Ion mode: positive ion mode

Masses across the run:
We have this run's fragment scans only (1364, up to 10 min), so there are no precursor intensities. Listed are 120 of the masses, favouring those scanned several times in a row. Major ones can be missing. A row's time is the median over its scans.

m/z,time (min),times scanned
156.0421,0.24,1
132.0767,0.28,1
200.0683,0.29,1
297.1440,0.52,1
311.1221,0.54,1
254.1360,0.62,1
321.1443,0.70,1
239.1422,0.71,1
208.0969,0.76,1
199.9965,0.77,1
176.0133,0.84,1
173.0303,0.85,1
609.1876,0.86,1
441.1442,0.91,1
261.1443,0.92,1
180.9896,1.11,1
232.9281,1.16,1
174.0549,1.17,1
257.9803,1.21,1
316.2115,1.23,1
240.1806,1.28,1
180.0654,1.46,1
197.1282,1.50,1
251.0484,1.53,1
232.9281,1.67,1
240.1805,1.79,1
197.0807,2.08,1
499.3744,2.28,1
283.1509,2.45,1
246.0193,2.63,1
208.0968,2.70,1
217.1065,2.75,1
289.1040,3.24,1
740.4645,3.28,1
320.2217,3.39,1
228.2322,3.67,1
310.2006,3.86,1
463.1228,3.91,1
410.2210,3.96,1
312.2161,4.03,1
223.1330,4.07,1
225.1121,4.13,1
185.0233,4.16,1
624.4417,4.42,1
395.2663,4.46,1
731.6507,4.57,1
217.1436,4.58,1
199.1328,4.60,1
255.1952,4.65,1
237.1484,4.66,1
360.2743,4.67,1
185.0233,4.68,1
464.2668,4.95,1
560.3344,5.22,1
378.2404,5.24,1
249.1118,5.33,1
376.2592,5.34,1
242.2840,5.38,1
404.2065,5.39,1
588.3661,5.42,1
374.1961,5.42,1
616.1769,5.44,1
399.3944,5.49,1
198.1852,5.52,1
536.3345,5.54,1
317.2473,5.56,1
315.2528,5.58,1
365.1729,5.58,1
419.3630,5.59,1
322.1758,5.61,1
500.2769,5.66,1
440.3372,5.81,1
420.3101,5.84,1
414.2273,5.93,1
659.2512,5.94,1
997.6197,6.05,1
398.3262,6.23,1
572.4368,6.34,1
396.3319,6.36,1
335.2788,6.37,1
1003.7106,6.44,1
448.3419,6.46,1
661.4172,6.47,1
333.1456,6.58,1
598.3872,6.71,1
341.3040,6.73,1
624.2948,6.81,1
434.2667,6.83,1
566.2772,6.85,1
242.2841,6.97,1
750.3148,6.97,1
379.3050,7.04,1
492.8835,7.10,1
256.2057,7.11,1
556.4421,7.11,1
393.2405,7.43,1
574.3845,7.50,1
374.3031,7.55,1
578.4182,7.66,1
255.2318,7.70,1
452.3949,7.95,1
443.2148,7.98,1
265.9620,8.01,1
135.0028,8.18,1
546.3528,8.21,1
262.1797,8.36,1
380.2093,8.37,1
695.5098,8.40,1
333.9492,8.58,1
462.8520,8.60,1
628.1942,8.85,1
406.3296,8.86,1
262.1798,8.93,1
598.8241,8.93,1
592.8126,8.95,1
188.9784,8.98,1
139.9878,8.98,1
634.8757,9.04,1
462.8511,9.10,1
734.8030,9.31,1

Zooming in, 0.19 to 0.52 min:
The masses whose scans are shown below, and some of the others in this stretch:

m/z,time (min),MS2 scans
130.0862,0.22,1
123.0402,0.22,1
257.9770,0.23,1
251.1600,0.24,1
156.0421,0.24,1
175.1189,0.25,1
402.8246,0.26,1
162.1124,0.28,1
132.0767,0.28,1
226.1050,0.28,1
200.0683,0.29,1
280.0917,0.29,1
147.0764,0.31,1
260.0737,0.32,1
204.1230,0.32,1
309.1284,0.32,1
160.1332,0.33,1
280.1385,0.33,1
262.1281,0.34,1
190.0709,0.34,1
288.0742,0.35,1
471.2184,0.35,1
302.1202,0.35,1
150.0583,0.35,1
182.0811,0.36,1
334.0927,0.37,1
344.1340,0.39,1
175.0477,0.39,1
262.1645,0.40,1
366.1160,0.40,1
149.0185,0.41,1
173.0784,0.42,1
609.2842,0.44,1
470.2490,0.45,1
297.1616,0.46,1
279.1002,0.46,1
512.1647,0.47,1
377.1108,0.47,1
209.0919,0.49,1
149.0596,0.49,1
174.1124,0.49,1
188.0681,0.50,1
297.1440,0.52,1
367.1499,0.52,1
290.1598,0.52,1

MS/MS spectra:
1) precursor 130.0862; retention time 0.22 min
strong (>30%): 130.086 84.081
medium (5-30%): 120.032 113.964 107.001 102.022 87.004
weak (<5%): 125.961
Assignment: Likely formula C6H11NO2 ([M+H]+, ion C6H12NO2+). (p = 0.94). Likely class: Carboxylic acids and derivatives.
Chance of each structure for C6H11NO2 [M+H]+: Pipecolic acid, O=C(O)C1CCCCN1, p=12%; cycloleucine, NC1(C(=O)O)CCCC1, p=5%; 2-iminohexanoic acid, CCCCC(=N)C(=O)O, p=3%; none of these, p=80%
Peak assignments: 84.081 C5H10N+; 130.086 C6H12NO2+ (precursor)

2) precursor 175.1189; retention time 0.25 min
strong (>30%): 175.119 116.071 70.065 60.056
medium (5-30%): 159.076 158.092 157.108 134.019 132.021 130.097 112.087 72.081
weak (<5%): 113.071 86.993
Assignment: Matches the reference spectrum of Arginine. Formula C6H14N4O2, ion [M+H]+, structure N=C(N)NCCCC(N)C(=O)O.
Peak assignments: 70.065 C4H8N+; 72.081 C4H10N+; 112.087 C5H10N3+; 113.071 C5H9N2O+; 116.071 C5H10NO2+; 130.097 C5H12N3O+; 157.108 C6H13N4O+; 158.092 C6H12N3O2+; 175.119 C6H15N4O2+ (precursor)

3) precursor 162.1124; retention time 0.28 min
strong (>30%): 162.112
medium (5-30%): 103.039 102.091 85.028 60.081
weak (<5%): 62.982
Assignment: Ion formula C7H16NO3+; adduct and structure open. (p = 1.00).
Peak assignments: 60.081 C3H10N+; 85.028 C4H5O2+; 102.091 C5H12NO+; 103.039 C4H7O3+; 162.112 C7H16NO3+ (precursor)

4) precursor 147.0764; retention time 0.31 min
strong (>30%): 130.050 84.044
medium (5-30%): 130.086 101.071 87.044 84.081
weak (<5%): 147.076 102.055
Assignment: Level 2: Glutamine | C5H10N2O3 | [M+H]+ | N=C(O)CCC(N)C(=O)O. Class: Organic acids and derivatives > Carboxylic acids and derivatives.
Peak assignments: 84.044 C4H6NO+; 101.071 C4H9N2O+; 102.055 C4H8NO2+; 130.050 C5H8NO3+; 147.076 C5H11N2O3+ (precursor)

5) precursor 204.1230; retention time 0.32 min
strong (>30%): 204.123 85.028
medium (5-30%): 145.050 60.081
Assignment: Ion formula C9H18NO4+; adduct and structure open. (p = 1.00).
Peak assignments: 60.081 C3H10N+; 85.028 C4H5O2+; 145.050 C6H9O4+; 204.123 C9H18NO4+ (precursor)

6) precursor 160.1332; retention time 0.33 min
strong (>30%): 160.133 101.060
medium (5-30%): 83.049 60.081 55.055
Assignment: Ion formula C8H18NO2+; adduct and structure open. (p = 1.00).
Peak assignments: 55.055 C4H7+; 60.081 C3H10N+; 83.049 C5H7O+; 101.060 C5H9O2+; 160.133 C8H18NO2+ (precursor)

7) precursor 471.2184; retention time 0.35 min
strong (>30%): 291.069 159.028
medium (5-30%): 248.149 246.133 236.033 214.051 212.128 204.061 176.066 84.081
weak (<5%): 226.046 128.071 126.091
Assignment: Ion formula C18H35N2O12+; adduct and structure open. This scan alone may not settle the call.

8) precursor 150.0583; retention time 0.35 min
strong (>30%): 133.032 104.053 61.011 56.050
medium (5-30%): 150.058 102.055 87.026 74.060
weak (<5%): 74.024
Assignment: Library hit: Methionine; C5H11NO2S; [M+H]+; CSCCC(N)C(=O)O. Isomers are not excluded.
Peak assignments: 56.050 C3H6N+; 61.011 C2H5S+; 74.024 C2H4NO2+; 74.060 C3H8NO+; 87.026 C4H7S+; 102.055 C4H8NO2+; 104.053 C4H10NS+; 133.032 C5H9O2S+; 150.058 C5H12NO2S+ (precursor)

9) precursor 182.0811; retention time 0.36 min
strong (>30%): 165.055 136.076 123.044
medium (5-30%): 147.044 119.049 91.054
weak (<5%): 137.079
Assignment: Level 2: Tyrosine | C9H11NO3 | [M+H]+ | NC(Cc1ccc(O)cc1)C(=O)O Stereochemistry is not determined. Belongs to Organic acids and derivatives > Carboxylic acids and derivatives.
Peak assignments: 91.054 C7H7+; 119.049 C8H7O+; 123.044 C7H7O2+; 136.076 C8H10NO+; 147.044 C9H7O2+; 165.055 C9H9O3+

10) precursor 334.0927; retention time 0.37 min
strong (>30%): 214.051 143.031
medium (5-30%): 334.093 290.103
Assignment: Likely formula C11H21NO7S ([M+Na]+, ion C11H21NNaO7S+). (p = 0.94). Likely class: Carboxylic acids and derivatives.
Chance of each structure for C11H21NO7S [M+Na]+: CSCCC(NC(C=O)C(O)C(O)C(O)CO)C(=O)O (in silico), p=12%; none of these, p=88%
Peak assignments: 143.031 C4H8NaO4+; 214.051 C7H13NNaO3S+; 290.103 C10H21NNaO5S+; 334.093 C11H21NNaO7S+ (precursor)

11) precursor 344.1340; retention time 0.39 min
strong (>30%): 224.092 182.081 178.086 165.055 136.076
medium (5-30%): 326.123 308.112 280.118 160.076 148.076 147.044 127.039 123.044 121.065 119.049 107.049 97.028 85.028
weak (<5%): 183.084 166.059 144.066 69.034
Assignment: Ion formula C15H22NO8+; adduct and structure open. (p = 1.00). Likely class: Carboxylic acids and derivatives.
Peak assignments: 69.034 C4H5O+; 85.028 C4H5O2+; 97.028 C5H5O2+; 107.049 C7H7O+; 119.049 C8H7O+; 121.065 C8H9O+; 123.044 C7H7O2+; 127.039 C6H7O3+; 136.076 C8H10NO+; 144.066 C6H10NO3+; 147.044 C9H7O2+; 148.076 C9H10NO+; 160.076 C10H10NO+; 165.055 C9H9O3+; 178.086 C10H12NO2+; 182.081 C9H12NO3+; 224.092 C11H14NO4+; 280.118 C14H18NO5+; 308.112 C15H18NO6+; 326.123 C15H20NO7+

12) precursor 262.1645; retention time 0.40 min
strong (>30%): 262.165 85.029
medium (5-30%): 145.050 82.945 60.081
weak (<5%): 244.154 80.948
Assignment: Lipid: CAR 5:0;O (C12H23NO5, [M+H]+).
Peak assignments: 60.081 C3H10N+; 85.029 C4H5O2+; 145.050 C6H9O4+; 244.154 C12H22NO4+; 262.165 C12H24NO5+ (precursor)

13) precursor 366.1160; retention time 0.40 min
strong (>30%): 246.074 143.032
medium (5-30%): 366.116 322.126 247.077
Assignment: Likely formula C15H21NO8 ([M+Na]+, ion C15H21NNaO8+). (p = 0.99). Likely class: Carboxylic acids and derivatives.
Chance of each structure for C15H21NO8 [M+Na]+: O=CC(NC(Cc1ccc(O)cc1)C(=O)O)C(O)C(O)C(O)CO (in silico), p=9%; N-(1-deoxy-fructopyranos-1-yl)-tyrosine betaine, O=C(O)C(Cc1ccc(O)cc1)NCC1(O)OCC(O)C(O)C1O, p=7%; O=C(O)C(Cc1ccc(O)cc1)N=CC(O)C(O)C(O)C(O)CO (in silico), p=3%; none of these, p=81%
Peak assignments: 143.032 C4H8NaO4+; 246.074 C11H13NNaO4+; 322.126 C14H21NNaO6+; 366.116 C15H21NNaO8+ (precursor)

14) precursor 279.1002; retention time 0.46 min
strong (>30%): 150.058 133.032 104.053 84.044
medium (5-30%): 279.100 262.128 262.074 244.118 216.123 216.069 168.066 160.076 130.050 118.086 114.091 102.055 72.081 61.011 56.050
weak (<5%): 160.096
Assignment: Putatively gamma-Glutamylmethionine (C10H18N2O5S, [M+H]+): CSCCC(NC(=O)CCC(N)C(=O)O)C(=O)O.
Peak assignments: 56.050 C3H6N+; 61.011 C2H5S+; 84.044 C4H6NO+; 102.055 C4H8NO2+; 104.053 C4H10NS+; 130.050 C5H8NO3+; 133.032 C5H9O2S+; 150.058 C5H12NO2S+; 168.066 C8H10NO3+; 216.069 C9H14NO3S+; 262.074 C10H16NO5S+; 279.100 C10H19N2O5S+ (precursor)

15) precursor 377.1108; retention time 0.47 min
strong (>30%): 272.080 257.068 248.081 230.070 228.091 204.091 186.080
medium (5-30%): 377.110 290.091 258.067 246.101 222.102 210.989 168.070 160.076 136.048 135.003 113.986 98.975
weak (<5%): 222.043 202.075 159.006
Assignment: Formula candidates: C14H22N2O8P+, score 0.41.

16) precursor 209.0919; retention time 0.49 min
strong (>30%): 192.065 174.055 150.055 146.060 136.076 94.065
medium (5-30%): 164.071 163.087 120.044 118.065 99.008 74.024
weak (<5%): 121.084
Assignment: [M+H]+, C10H12N2O3, Nc1ccccc1C(=O)CC(N)C(=O)O, Kynurenine [level 2] Regioisomers cannot be ruled out by MS2.
Peak assignments: 74.024 C2H4NO2+; 94.065 C6H8N+; 99.008 C4H3O3+; 118.065 C8H8N+; 120.044 C7H6NO+; 136.076 C8H10NO+; 146.060 C9H8NO+; 150.055 C8H8NO2+; 163.087 C9H11N2O+; 164.071 C9H10NO2+; 174.055 C10H8NO2+; 192.065 C10H10NO3+

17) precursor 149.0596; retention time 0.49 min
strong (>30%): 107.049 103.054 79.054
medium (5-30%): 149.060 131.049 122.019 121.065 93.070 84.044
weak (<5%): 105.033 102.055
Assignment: Likely formula C9H8O2 ([M+H]+, ion C9H9O2+). (p = 0.98).
Peak assignments: 79.054 C6H7+; 93.070 C7H9+; 103.054 C8H7+; 105.033 C7H5O+; 107.049 C7H7O+; 121.065 C8H9O+; 131.049 C9H7O+; 149.060 C9H9O2+ (precursor)

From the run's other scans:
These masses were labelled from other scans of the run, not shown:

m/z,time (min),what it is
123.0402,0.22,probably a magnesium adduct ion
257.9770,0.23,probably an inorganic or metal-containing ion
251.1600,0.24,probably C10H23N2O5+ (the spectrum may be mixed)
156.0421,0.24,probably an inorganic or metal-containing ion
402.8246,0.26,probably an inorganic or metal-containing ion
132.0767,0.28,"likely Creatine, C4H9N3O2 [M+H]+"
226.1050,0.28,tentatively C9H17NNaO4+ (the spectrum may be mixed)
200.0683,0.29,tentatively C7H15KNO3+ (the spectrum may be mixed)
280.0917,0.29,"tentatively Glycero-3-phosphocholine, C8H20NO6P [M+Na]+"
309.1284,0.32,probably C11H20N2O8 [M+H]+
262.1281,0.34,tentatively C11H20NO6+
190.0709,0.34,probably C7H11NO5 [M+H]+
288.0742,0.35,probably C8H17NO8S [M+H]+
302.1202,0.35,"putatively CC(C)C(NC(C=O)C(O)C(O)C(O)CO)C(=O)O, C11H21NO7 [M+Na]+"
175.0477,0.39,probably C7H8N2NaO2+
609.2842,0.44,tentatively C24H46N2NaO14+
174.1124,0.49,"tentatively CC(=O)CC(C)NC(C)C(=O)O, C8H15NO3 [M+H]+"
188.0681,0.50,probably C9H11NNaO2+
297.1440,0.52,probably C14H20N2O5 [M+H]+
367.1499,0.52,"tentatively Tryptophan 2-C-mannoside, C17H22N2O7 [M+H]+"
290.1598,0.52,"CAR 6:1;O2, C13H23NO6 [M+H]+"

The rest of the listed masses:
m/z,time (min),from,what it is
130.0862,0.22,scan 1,probably C6H11NO2 [M+H]+
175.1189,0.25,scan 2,"putatively Arginine, C6H14N4O2 [M+H]+"
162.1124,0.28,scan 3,C7H16NO3+
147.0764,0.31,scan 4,"putatively Glutamine, C5H10N2O3 [M+H]+"
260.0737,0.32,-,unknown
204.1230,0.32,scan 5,C9H18NO4+
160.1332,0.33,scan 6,C8H18NO2+
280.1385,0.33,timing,probably [M+H]+ of the molecule that gives 302.1202 (putatively CC(C)C(NC(C=O)C(O)C(O)C(O)CO)C(=O)O)
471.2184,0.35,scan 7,probably C18H35N2O12+
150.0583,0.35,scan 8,"putatively Methionine, C5H11NO2S [M+H]+"
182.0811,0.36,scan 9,"putatively Tyrosine, C9H11NO3 [M+H]+"
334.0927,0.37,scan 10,probably C11H21NO7S [M+Na]+
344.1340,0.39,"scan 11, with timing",probably [M+H]+ of the molecule that gives 366.1160 (C15H21NO8)
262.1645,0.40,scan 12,"CAR 5:0;O, C12H23NO5 [M+H]+"
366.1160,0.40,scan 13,probably C15H21NO8 [M+Na]+
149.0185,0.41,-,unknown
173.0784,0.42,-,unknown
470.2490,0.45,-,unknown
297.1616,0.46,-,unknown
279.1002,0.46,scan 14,"putatively gamma-Glutamylmethionine, C10H18N2O5S [M+H]+"
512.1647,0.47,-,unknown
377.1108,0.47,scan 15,unknown
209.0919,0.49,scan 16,"putatively Kynurenine, C10H12N2O3 [M+H]+"
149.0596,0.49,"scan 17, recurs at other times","probably C9H8O2 [M+H]+ (perhaps background, or a peak's tail)"

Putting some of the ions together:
- At 0.35 min, 2 masses probably come from one molecule, putatively CC(C)C(NC(C=O)C(O)C(O)C(O)CO)C(=O)O (C11H21NO7): 302.1202 [M+Na]+ and 280.1385 [M+H]+.
- At 0.40 min, 2 masses probably come from one molecule, C15H21NO8: 366.1160 [M+Na]+ and 344.1340 [M+H]+.